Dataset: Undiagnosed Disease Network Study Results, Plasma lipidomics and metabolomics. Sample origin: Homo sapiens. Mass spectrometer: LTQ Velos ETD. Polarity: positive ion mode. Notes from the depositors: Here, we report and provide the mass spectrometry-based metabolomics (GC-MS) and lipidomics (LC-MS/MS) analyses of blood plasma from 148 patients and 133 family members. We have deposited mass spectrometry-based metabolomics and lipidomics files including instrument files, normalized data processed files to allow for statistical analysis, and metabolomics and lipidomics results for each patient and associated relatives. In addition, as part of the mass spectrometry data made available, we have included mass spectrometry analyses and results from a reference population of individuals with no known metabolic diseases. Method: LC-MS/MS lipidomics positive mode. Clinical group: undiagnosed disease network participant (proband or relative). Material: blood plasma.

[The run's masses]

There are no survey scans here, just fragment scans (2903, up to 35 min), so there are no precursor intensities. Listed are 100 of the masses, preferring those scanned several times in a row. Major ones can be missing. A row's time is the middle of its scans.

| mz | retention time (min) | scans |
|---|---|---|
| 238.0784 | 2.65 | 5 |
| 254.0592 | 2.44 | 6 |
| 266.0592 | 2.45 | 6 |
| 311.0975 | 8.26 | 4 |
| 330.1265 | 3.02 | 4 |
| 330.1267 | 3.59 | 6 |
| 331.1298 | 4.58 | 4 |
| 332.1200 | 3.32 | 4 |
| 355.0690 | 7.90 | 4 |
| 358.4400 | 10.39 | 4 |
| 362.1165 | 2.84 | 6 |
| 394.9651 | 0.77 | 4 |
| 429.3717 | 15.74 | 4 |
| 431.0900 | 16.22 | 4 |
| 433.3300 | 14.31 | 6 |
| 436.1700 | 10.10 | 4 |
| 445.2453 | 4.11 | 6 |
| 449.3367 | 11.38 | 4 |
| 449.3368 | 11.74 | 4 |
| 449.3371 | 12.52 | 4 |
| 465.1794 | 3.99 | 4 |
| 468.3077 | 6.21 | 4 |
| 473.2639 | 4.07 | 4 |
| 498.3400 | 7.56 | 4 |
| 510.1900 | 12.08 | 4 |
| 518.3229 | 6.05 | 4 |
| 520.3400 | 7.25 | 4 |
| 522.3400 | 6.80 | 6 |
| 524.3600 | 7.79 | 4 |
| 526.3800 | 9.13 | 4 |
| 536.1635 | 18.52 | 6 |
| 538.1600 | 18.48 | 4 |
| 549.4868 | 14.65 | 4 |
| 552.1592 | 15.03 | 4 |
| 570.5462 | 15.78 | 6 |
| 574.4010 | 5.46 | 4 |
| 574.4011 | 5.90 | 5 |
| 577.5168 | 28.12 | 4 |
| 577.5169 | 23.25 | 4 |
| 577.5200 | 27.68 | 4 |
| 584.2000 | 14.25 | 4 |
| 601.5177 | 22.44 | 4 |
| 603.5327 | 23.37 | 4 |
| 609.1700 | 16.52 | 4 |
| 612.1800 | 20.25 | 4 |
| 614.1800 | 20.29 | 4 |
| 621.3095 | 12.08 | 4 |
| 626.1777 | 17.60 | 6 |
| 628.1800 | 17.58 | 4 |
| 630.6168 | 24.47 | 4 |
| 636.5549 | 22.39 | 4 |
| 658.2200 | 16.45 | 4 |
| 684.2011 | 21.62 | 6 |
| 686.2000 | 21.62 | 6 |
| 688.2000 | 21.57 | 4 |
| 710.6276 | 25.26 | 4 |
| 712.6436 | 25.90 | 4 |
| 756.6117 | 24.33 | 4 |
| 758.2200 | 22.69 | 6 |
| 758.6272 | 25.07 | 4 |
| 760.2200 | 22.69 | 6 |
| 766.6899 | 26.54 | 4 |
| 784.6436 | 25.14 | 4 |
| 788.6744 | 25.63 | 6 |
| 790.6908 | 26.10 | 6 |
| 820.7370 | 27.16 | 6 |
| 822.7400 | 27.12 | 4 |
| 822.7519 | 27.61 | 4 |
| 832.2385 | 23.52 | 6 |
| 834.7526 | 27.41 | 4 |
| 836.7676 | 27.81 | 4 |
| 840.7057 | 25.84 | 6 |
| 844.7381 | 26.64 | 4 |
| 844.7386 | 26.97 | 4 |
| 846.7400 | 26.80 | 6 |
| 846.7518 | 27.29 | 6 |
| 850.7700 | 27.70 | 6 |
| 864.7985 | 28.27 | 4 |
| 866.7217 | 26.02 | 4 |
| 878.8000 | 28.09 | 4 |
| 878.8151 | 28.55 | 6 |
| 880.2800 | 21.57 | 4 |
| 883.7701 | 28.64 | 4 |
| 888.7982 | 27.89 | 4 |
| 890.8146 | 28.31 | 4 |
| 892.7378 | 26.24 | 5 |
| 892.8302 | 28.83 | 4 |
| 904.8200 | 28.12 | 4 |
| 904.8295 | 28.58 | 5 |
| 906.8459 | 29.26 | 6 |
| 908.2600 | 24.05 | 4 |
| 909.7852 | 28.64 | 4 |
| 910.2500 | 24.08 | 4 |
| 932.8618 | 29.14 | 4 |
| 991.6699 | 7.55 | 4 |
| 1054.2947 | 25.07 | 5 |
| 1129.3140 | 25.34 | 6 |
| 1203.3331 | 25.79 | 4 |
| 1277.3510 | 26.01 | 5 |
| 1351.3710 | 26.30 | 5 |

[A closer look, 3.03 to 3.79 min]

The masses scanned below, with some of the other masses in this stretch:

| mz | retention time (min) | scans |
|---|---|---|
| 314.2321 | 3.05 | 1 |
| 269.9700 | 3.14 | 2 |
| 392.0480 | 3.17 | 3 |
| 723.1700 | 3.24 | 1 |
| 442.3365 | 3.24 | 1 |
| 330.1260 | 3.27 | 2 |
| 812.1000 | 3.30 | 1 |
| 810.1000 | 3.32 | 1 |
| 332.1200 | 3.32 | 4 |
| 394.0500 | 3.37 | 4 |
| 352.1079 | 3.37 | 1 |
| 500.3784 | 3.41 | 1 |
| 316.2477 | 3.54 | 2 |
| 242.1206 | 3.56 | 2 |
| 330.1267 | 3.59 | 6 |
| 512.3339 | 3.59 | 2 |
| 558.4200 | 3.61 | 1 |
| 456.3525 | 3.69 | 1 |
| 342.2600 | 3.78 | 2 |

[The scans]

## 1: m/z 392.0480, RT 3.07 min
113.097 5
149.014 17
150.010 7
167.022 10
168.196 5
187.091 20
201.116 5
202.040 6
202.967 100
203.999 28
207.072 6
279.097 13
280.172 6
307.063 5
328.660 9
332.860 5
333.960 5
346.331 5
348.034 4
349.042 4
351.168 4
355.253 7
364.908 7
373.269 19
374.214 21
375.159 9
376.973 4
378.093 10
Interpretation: Low-mass fragments fit 113.097 C7H13O+. No confident formula. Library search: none.

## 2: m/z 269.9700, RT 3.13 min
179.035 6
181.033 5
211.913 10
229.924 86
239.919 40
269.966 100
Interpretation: Reads as inorganic or metal-containing ion. Estimated probability 0.80.

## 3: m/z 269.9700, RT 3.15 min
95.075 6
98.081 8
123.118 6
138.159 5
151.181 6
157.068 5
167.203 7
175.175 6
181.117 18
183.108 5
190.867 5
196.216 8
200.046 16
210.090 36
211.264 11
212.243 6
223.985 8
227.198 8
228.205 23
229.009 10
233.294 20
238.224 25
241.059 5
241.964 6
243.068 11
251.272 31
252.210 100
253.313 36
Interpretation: Reads as inorganic or metal-containing ion. A better scan would help confirm this. Estimated probability 0.78.

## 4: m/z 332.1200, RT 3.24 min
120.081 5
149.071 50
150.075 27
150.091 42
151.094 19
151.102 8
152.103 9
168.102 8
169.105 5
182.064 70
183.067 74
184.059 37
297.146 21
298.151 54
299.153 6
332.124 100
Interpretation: Low-mass fragments fit 150.091 C9H12NO+, 120.081 C8H10N+. No confident formula. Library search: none.

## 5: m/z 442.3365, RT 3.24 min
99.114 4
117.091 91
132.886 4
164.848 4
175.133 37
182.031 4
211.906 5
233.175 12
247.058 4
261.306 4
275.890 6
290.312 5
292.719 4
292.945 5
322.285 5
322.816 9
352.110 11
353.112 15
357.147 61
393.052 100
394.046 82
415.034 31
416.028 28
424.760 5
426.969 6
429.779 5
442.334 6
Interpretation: Composition C21H48NO8+; not identified further. Much of the strong signal is not assigned to this ion.

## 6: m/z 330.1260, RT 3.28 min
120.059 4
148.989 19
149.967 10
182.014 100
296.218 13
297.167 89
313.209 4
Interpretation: Composition C17H20N3O2S+; not identified further. A better scan would help confirm this.

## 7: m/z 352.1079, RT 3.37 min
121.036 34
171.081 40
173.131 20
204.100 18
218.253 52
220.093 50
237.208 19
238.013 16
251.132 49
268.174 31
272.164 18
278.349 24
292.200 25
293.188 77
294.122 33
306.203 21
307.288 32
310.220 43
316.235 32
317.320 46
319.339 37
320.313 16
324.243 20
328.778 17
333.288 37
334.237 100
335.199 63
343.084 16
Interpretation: Composition C17H19N3NaO2S+; not identified further. This ion alone may not settle the call. Much of the strong signal is not assigned to this ion.

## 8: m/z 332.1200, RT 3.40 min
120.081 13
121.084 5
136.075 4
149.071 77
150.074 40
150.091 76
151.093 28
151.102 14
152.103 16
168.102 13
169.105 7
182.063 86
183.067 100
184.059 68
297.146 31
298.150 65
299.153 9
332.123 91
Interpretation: Low-mass fragments fit 150.091 C9H12NO+, 120.081 C8H10N+. No confident formula. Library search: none.

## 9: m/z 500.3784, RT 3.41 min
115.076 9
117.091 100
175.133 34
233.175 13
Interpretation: Likely PPG (8), CC(O)COC(C)COC(C)COC(C)COC(C)COC(C)COC(C)COC(C)CO (C24H50O9, [M+NH4]+). Estimated probability 0.76. Class: Organooxygen compounds.
Candidates for C24H50O9 [M+NH4]+, with the chance of each:
PPG (8), CC(O)COC(C)COC(C)COC(C)COC(C)COC(C)COC(C)COC(C)CO, p=76%
OCCCOCCCOCCCOCCCOCCCOCCCOCCCOCCCO, p=5%
CC(O)COC(C)COC(C)COC(C)COCC(C)OCC(C)OCC(C)OCC(C)O, p=4%
not listed, p=15%

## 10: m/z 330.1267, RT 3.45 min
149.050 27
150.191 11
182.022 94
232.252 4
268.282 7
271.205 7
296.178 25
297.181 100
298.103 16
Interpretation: Composition C17H20N3O2S+; not identified further. A better scan would help confirm this. Much of the strong signal is not assigned to this ion.

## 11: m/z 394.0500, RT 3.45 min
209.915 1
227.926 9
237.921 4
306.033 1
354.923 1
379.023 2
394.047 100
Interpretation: Reads as inorganic or metal-containing ion. Estimated probability 0.65.

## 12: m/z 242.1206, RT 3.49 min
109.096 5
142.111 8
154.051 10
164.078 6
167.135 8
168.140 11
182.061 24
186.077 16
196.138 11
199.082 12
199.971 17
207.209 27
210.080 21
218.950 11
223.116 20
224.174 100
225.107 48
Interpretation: Best ion formula, uncertain: C12H20NO2S+. A better scan would help confirm this. Much of the strong signal is not assigned to this ion.

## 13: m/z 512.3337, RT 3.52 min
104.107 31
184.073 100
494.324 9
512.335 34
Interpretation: A weak lead: LPC 16:0;O, C24H50NO8P, [M+H]+. Estimated probability 0.99.

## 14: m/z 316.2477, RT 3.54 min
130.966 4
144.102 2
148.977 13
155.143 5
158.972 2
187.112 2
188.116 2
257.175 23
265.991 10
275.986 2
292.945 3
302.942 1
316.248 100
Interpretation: Neutral losses: C3H9N to 257.175. Composition C17H34NO4+; not identified further.

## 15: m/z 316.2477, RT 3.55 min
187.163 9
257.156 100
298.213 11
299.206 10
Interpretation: Best ion formula, uncertain: C17H34NO4+. Much of the strong signal is not assigned to this ion.

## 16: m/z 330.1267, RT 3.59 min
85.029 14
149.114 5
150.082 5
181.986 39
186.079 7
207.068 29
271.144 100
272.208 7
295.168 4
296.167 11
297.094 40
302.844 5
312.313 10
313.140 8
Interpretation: Best ion formula, uncertain: C17H20N3O2S+. Estimated probability 0.66.

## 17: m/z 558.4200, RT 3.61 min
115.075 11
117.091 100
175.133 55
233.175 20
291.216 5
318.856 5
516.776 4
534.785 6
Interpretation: Tentatively PPG (9), CC(O)COC(C)COC(C)COC(C)COC(C)COC(C)COC(C)COC(C)COC(C)CO (C27H56O10, [M+NH4]+). Estimated probability 0.57. Class: Organooxygen compounds.
Candidates for C27H56O10 [M+NH4]+, with the chance of each:
PPG (9), CC(O)COC(C)COC(C)COC(C)COC(C)COC(C)COC(C)COC(C)COC(C)CO, p=57%
not listed, p=43%

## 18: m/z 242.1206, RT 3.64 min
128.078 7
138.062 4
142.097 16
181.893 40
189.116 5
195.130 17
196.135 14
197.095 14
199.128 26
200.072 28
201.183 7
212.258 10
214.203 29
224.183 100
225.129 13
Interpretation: Best ion formula, uncertain: C12H20NO2S+. A better scan would help confirm this. Much of the strong signal is not assigned to this ion.

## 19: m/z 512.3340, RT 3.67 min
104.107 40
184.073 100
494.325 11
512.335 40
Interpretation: Neutral losses: H2O to 494.325. A weak lead: LPC 16:0;O, C24H50NO8P, [M+H]+. Estimated probability 0.99.

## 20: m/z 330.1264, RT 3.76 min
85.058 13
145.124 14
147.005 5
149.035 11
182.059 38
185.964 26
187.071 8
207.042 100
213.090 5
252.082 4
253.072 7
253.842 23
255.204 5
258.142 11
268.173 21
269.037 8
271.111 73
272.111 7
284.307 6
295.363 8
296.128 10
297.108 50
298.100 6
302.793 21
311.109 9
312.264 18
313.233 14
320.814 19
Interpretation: Composition C17H20N3O2S+; not identified further. A better scan would help confirm this. Much of the strong signal is not assigned to this ion.

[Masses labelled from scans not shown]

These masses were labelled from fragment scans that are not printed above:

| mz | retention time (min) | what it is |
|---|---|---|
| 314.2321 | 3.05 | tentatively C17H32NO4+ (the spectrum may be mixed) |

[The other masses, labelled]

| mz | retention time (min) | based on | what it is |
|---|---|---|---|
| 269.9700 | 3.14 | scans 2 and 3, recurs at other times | probably an inorganic or metal-containing ion (perhaps background, or a peak's tail) |
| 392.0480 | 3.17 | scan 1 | unassigned |
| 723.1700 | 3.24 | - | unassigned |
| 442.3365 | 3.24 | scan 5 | probably C21H48NO8+ (the spectrum may be mixed) |
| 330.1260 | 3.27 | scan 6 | probably C17H20N3O2S+ |
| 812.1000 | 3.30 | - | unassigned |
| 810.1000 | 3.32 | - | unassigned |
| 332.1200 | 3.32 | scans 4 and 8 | unassigned |
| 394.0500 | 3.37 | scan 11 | probably an inorganic or metal-containing ion |
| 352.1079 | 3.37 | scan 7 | probably C17H19N3NaO2S+ (the spectrum may be mixed) |
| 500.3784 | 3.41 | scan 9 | likely PPG (8), C24H50O9 [M+NH4]+, usually a lab contaminant |
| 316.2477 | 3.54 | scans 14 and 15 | probably C17H34NO4+ |
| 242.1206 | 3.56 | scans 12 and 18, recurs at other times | tentatively C12H20NO2S+ (the spectrum may be mixed) (perhaps background, or a peak's tail) |
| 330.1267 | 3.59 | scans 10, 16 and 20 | probably C17H20N3O2S+ (the spectrum may be mixed) |
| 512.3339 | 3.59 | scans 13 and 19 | tentatively LPC 16:0;O, C24H50NO8P [M+H]+ |
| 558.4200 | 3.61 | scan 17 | tentatively PPG (9), C27H56O10 [M+NH4]+, usually a lab contaminant |
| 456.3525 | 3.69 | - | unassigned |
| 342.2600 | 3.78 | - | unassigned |